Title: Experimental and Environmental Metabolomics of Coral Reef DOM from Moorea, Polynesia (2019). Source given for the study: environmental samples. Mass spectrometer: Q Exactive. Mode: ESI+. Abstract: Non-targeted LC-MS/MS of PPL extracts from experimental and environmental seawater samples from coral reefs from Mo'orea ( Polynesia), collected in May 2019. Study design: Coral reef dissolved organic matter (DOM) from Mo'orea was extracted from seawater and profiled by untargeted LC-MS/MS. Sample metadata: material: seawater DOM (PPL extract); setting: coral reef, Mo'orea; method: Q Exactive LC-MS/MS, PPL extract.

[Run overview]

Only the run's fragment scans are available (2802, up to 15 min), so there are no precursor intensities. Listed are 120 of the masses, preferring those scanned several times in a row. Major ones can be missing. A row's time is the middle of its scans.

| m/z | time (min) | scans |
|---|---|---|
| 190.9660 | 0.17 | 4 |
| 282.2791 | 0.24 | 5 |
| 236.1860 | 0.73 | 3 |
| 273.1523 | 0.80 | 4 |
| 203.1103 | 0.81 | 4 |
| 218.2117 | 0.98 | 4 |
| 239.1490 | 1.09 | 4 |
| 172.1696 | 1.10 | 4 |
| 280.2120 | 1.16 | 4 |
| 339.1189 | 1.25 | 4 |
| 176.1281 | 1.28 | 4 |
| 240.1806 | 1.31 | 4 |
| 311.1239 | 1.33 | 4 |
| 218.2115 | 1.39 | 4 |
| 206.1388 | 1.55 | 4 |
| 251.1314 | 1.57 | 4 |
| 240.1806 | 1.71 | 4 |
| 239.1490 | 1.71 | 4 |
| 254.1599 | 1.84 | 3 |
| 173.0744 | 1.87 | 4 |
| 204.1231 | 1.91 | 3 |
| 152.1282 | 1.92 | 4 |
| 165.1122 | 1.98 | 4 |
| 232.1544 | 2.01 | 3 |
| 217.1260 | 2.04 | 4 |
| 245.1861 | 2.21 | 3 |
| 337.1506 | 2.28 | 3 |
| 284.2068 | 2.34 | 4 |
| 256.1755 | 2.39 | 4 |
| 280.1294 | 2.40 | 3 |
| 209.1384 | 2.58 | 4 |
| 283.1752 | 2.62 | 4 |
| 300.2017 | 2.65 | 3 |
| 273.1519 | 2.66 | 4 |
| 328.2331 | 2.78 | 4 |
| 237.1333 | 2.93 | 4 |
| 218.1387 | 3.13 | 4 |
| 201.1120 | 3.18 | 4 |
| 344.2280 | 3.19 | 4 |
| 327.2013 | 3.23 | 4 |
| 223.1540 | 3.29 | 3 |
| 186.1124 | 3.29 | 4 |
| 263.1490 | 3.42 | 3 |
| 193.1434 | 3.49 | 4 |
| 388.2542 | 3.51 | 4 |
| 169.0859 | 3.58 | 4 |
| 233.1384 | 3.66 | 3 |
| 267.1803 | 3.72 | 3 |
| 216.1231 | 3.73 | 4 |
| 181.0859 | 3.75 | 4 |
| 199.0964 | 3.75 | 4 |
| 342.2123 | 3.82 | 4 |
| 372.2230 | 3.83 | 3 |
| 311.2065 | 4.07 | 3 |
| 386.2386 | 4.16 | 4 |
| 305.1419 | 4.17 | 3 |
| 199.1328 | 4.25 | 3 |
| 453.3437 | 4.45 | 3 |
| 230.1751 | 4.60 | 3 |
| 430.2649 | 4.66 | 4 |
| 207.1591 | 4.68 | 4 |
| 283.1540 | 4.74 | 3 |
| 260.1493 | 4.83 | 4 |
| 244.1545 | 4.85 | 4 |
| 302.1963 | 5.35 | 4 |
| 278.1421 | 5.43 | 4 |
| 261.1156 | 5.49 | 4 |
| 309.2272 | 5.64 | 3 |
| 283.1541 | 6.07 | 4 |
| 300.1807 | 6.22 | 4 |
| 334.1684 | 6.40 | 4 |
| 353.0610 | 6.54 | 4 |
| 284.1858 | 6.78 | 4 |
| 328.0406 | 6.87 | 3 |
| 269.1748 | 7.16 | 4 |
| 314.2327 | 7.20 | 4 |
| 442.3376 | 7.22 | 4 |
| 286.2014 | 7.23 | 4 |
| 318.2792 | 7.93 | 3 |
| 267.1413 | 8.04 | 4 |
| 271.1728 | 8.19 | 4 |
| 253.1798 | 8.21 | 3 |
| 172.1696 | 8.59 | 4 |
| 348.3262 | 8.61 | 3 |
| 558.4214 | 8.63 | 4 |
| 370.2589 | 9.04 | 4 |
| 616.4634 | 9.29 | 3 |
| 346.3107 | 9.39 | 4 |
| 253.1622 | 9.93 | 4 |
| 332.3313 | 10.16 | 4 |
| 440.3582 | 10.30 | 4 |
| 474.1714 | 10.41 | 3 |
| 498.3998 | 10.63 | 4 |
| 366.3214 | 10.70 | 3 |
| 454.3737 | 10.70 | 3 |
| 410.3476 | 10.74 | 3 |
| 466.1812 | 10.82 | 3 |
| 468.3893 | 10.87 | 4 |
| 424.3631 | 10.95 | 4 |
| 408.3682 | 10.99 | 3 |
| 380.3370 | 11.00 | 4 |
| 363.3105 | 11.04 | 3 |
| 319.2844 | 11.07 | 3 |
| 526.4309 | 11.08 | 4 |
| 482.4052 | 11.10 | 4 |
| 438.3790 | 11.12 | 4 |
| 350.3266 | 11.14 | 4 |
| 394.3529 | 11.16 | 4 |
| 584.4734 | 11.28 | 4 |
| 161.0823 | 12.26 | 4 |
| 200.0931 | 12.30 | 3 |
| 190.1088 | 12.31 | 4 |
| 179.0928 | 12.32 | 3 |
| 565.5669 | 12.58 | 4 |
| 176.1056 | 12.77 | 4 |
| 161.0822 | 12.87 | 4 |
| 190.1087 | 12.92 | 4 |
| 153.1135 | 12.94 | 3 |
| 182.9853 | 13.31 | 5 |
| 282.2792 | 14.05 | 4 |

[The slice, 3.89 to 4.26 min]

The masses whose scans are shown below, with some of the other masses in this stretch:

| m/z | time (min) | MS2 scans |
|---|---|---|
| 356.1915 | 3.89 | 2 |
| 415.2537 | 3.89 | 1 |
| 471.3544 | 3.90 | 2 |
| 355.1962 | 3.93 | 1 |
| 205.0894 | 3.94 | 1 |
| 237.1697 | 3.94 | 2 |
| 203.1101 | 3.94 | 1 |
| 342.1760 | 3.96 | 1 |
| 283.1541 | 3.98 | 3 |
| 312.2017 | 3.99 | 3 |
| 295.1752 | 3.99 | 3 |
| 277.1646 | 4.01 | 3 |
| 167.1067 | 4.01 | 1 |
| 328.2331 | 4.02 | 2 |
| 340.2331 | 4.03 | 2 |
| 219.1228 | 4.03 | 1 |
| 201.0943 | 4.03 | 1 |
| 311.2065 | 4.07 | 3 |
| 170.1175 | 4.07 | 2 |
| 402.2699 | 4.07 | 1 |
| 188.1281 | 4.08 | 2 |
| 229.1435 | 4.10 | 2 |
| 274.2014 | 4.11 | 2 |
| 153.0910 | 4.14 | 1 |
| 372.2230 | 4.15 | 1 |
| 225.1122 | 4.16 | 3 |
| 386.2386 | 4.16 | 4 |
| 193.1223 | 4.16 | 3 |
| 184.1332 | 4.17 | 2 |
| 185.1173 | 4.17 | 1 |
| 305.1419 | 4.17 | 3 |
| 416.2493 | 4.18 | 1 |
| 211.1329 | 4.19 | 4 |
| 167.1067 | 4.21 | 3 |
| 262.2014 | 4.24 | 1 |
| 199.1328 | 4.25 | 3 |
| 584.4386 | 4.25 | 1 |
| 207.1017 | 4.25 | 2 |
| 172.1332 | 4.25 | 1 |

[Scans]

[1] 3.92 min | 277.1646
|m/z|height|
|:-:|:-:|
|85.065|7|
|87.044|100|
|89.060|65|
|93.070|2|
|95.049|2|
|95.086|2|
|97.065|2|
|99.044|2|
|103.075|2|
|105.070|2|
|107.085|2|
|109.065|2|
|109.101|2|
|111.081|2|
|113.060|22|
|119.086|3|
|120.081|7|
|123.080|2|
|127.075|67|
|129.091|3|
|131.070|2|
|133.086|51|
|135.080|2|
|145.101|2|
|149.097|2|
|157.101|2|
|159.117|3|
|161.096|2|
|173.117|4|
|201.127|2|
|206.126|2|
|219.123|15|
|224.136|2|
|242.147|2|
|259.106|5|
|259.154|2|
The ion is C13H25O6+. Confidence 0.99.

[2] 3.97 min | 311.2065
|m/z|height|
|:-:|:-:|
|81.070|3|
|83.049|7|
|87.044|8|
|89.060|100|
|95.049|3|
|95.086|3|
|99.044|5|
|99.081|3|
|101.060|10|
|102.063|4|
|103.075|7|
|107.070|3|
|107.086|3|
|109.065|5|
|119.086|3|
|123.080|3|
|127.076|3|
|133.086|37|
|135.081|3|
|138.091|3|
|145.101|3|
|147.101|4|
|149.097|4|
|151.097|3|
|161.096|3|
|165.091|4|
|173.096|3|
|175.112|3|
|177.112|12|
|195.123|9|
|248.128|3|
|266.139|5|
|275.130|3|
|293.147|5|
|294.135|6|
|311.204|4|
C14H31O7+; most likely C14H30O7 as [M+H]+. No structure assigned. Confidence 0.93.

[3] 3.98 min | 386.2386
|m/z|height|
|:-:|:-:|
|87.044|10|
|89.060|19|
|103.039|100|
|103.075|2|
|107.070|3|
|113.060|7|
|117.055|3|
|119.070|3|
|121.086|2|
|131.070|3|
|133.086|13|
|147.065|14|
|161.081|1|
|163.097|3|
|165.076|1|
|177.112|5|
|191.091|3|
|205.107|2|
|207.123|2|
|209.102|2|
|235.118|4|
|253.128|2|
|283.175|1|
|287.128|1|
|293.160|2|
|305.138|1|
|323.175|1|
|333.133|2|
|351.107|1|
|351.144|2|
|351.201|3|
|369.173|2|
Assigned ions: 103.039 C4H7O3+, 89.060 C4H9O2+. C16H36NO9+; most likely C16H32O9 as [M+NH4]+. No structure assigned. Confidence 0.95.
Structure candidates for C16H32O9 [M+NH4]+, most likely first:
  CCOC(=O)COCCOCCOCCOCCOCCOCCO 47%
  COC(=O)CCOCCOCCOCCOCCOCCOCCO 4%
  OCCOCCOCCOC=COCCOCCOCCOCCO (in silico) 3%
  other 46%

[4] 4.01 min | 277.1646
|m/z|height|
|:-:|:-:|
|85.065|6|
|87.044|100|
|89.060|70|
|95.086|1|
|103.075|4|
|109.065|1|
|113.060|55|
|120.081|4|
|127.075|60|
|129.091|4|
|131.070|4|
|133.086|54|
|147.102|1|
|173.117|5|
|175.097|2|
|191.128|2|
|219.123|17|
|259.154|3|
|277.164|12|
Assigned ions: 219.123 C10H19O5+, 133.086 C6H13O3+, 127.075 C7H11O2+, 113.060 C6H9O2+, 89.060 C4H9O2+, 87.044 C4H7O2+. The ion is C13H25O6+. Confidence 0.99.

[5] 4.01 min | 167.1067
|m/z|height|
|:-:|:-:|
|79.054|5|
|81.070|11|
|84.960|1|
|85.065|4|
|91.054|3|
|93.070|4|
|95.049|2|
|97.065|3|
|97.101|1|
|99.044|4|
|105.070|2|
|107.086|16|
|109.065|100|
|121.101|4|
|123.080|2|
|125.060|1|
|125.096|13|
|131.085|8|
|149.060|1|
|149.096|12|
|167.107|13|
The ion is C10H15O2+. Confidence 1.00.

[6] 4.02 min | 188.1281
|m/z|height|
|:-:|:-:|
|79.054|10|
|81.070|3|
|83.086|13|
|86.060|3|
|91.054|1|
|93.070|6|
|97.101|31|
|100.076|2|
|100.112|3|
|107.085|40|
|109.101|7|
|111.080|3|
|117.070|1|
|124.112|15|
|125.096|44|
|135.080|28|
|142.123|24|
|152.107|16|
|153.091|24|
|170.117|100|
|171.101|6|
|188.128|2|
Precursor loses H2O to 170.117, H2O + NH3 to 153.091, 2 H2O to 152.107, CH2O2 to 142.123. Fragments: 170.117 C9H16NO2+, 125.096 C8H13O+, 107.085 C8H11+, 97.101 C7H13+. Tentatively 9-amino-9-oxononanoic acid, NC(=O)CCCCCCCC(=O)O (C9H17NO3, [M+H]+). Confidence 0.53.
Structure candidates for C9H17NO3 [M+H]+, most likely first:
  9-amino-9-oxononanoic acid, NC(=O)CCCCCCCC(=O)O 53%
  8-amino-7-oxononanoic acid, CC(N)C(=O)CCCCCC(=O)O 7%
  8-amino-2-methyl-8-oxooctanoic acid, CC(CCCCCC(N)=O)C(=O)O 5%
  other 35%

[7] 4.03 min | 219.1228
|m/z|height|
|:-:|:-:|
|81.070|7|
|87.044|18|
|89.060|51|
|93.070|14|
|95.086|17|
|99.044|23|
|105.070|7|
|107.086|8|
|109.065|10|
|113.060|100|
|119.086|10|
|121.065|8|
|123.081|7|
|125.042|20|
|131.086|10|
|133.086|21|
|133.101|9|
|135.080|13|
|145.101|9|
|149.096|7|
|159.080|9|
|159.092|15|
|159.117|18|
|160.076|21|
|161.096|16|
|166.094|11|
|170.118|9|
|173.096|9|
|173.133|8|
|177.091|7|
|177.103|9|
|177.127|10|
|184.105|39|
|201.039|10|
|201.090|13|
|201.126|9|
Fragments: 113.060 C6H9O2+, 89.060 C4H9O2+. Ion formula probably C10H19O5+. Confidence 0.81.

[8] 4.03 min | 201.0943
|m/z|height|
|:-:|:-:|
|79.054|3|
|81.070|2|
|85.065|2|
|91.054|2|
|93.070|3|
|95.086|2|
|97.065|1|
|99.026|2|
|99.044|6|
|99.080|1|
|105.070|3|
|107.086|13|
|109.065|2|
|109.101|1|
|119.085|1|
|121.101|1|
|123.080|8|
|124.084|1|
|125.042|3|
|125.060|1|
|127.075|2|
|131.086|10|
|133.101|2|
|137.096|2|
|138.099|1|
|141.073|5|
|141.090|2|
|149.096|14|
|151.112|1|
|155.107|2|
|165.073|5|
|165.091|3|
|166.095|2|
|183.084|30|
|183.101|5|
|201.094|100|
Assigned product ions: 183.084 C10H15OS+, 149.096 C10H13O+, 131.086 C10H11+, 107.086 C8H11+. The ion is C10H17O2S+. Confidence 0.97.

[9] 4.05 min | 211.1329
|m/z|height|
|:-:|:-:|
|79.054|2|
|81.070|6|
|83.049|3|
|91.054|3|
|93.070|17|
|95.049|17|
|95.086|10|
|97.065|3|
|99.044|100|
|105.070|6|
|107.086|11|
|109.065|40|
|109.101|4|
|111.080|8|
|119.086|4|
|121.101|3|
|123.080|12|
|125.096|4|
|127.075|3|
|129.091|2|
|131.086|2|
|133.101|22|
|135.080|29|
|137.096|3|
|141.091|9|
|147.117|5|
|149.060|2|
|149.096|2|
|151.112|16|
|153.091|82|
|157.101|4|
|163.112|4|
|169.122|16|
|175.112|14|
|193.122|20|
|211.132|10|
The ion is C12H19O3+. Confidence 1.00.

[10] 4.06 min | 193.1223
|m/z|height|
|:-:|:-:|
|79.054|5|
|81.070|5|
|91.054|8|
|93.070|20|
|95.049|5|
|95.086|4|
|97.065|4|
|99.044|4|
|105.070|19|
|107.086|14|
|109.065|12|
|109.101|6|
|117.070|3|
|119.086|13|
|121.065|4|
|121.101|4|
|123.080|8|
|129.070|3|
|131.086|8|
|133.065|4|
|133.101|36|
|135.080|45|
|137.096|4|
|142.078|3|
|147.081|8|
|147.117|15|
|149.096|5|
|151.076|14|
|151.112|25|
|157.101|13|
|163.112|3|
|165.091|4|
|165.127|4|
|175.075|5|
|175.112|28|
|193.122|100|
The ion is C12H17O2+. Confidence 1.00.

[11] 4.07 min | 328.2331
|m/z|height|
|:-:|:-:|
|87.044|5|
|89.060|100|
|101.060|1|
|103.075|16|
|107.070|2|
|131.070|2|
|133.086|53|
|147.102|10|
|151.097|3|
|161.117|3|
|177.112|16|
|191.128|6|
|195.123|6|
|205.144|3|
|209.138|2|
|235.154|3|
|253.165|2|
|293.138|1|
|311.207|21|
Elutes with scan 2, and the two masses fit one molecule, C14H30O7, as [M+H]+ there and [M+NH4]+ here. So this ion is probably C14H34NO7+.
Structure candidates for C14H30O7 [M+NH4]+, most likely first:
  OCCCOCCOCCOCCOCCOCCCO 10%
  OCCCOCCCOCCOCCOCCOCCO (in silico) 5%
  CC(O)COC(C)COCCOCCOCCOCCO (in silico) 4%
  other 81%

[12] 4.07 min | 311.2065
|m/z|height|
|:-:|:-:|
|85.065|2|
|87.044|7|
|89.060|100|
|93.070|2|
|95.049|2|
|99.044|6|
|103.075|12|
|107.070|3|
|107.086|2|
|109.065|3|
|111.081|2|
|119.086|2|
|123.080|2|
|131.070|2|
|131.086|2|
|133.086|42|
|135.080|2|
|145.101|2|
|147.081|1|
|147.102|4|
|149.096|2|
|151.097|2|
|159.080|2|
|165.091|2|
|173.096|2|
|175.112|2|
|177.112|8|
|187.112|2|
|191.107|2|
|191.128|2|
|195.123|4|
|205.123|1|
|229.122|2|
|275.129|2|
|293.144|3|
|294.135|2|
Fragments: 177.112 C8H17O4+, 133.086 C6H13O3+, 103.075 C5H11O2+, 89.060 C4H9O2+. C14H31O7+; most likely C14H30O7 as [M+H]+. No structure assigned. Confidence 0.94.

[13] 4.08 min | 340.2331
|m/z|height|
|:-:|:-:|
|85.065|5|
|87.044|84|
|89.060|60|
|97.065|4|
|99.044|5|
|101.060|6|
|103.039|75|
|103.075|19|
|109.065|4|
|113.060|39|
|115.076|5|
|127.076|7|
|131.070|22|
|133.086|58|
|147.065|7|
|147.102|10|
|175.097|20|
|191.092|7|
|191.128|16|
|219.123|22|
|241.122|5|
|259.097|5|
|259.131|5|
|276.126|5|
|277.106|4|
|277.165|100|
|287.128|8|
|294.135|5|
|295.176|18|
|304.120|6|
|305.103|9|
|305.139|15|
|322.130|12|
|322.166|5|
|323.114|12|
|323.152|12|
Precursor loses C2H7N to 295.176. C15H34NO7+; most likely C15H30O7 as [M+NH4]+. No structure assigned. Confidence 0.84.

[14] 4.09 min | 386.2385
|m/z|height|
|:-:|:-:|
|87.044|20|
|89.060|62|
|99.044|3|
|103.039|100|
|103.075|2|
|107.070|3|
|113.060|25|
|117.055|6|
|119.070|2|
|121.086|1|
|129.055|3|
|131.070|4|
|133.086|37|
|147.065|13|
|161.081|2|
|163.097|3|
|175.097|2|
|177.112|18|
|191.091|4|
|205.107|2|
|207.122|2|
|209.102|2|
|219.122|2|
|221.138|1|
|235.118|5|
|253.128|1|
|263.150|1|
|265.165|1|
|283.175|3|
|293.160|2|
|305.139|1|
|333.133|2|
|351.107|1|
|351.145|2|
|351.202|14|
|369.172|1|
C16H36NO9+; most likely C16H32O9 as [M+NH4]+. No structure assigned. Confidence 0.95. Class: Carboxylic acids and derivatives.
Structure candidates for C16H32O9 [M+NH4]+, most likely first:
  CCOC(=O)COCCOCCOCCOCCOCCOCCO 47%
  COC(=O)CCOCCOCCOCCOCCOCCOCCO 4%
  OCCOCCOCCOC=COCCOCCOCCOCCO (in silico) 3%
  other 46%

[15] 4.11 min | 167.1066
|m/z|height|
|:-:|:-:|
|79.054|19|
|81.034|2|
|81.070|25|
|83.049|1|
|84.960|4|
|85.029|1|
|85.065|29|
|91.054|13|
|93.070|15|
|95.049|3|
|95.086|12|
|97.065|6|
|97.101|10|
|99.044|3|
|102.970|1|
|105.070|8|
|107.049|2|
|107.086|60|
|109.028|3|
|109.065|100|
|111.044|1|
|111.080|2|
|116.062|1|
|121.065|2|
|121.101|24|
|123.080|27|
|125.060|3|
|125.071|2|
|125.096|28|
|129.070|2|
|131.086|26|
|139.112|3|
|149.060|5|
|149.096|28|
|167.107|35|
The ion is C10H15O2+. Confidence 1.00.

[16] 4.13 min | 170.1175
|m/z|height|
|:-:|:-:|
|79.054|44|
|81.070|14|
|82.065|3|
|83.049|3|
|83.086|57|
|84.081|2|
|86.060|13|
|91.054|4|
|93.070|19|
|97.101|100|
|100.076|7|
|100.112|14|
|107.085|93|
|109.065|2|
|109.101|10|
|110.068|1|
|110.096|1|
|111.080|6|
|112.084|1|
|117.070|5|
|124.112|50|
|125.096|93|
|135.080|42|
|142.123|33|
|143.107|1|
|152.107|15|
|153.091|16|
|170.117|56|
Comes out with scan 6, and together they fit one molecule, C9H17NO3, as [M+H]+ there and [M+H-H2O]+ here. So this ion is probably C9H16NO2+.

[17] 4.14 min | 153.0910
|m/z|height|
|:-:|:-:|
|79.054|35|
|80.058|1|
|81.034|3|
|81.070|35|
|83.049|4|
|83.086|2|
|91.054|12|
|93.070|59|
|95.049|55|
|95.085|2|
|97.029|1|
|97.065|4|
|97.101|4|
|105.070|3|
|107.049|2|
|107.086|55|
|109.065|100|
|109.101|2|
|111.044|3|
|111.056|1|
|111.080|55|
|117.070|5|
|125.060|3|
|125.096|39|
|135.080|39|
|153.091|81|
Assigned ions: 135.080 C9H11O+, 111.080 C7H11O+, 109.065 C7H9O+, 107.086 C8H11+, 95.049 C6H7O+, 93.070 C7H9+. The ion is C9H13O2+. Confidence 1.00.

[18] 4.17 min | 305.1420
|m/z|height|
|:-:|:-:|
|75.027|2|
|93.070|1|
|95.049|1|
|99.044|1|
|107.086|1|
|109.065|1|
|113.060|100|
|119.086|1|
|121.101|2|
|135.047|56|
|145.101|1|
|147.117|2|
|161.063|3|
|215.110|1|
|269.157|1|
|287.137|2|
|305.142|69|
Ion formula probably C14H25O5S+. Confidence 0.76.

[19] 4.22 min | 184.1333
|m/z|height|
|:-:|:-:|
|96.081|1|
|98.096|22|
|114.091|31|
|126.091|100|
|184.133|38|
C10H18NO2+; most likely C10H17NO2 as [M+H]+. No structure assigned. Confidence 0.80.
Structure candidates for C10H17NO2 [M+H]+, most likely first:
  1-(3-oxobutyl)azepan-2-one, CC(=O)CCN1CCCCCC1=O 32%
  other 68%

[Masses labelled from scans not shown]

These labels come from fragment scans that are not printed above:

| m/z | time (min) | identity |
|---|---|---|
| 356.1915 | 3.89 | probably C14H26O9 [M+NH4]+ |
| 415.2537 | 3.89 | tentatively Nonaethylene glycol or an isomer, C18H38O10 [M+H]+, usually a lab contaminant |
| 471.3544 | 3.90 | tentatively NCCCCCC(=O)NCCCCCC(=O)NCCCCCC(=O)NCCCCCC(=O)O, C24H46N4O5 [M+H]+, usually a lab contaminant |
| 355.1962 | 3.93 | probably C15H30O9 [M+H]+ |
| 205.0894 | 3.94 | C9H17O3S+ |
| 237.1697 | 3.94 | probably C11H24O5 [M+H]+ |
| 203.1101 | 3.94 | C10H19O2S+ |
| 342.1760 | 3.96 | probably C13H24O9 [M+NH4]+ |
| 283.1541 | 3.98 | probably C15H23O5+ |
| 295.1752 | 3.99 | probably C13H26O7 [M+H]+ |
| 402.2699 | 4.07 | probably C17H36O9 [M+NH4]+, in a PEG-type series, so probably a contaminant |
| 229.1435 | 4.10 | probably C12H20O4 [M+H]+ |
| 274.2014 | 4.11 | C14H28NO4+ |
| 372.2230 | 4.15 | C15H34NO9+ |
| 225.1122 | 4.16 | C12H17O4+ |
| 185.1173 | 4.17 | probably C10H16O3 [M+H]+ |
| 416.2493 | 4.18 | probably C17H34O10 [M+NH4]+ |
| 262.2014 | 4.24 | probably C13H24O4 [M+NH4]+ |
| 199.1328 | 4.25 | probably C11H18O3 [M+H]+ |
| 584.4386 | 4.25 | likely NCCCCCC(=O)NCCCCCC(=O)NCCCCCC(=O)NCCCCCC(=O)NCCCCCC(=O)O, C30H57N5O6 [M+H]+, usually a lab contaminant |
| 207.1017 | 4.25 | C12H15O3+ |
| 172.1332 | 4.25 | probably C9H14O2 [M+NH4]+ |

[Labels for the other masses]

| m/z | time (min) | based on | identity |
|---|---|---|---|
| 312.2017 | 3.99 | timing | probably [M+NH4]+ of the molecule that gives 295.1752 (C13H26O7) |
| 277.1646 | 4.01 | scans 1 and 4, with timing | probably [M+H-H2O]+ of the molecule that gives 295.1752 (C13H26O7) |
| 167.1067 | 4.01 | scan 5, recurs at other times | C10H15O2+ (perhaps background, or a peak's tail) |
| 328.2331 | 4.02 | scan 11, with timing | probably [M+NH4]+ of the molecule that gives 311.2065 (C14H30O7), in a PEG-type series, so probably a contaminant |
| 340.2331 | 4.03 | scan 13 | probably C15H30O7 [M+NH4]+ |
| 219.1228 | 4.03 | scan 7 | tentatively C10H19O5+ |
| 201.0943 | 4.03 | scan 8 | C10H17O2S+ |
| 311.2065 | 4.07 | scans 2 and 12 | probably C14H30O7 [M+H]+, in a PEG-type series, so probably a contaminant |
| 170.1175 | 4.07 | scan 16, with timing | probably [M+H-H2O]+ of the molecule that gives 188.1281 (tentatively 9-amino-9-oxononanoic acid) |
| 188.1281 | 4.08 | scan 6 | tentatively 9-amino-9-oxononanoic acid, C9H17NO3 [M+H]+ |
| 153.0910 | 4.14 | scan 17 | C9H13O2+ |
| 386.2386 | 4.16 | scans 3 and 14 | probably C16H32O9 [M+NH4]+, in a PEG-type series, so probably a contaminant |
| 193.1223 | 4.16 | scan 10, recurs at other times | C12H17O2+ (perhaps background, or a peak's tail) |
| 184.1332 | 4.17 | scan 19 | probably C10H17NO2 [M+H]+ |
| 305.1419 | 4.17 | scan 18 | tentatively C14H25O5S+ |
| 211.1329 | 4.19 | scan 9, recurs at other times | C12H19O3+ (perhaps background, or a peak's tail) |
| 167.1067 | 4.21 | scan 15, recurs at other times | C10H15O2+ (perhaps background, or a peak's tail) |

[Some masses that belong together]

- At 3.99 min, 3 masses probably come from one molecule, C13H26O7: 295.1752 [M+H]+, 312.2017 [M+NH4]+ and 277.1646 [M+H-H2O]+.
- At 4.07 min, 2 masses probably come from one molecule, C14H30O7, in a PEG-type series, so probably a contaminant: 311.2065 [M+H]+ and 328.2331 [M+NH4]+.
- At 4.08 min, 2 masses probably come from one molecule, tentatively 9-amino-9-oxononanoic acid (C9H17NO3): 188.1281 [M+H]+ and 170.1175 [M+H-H2O]+.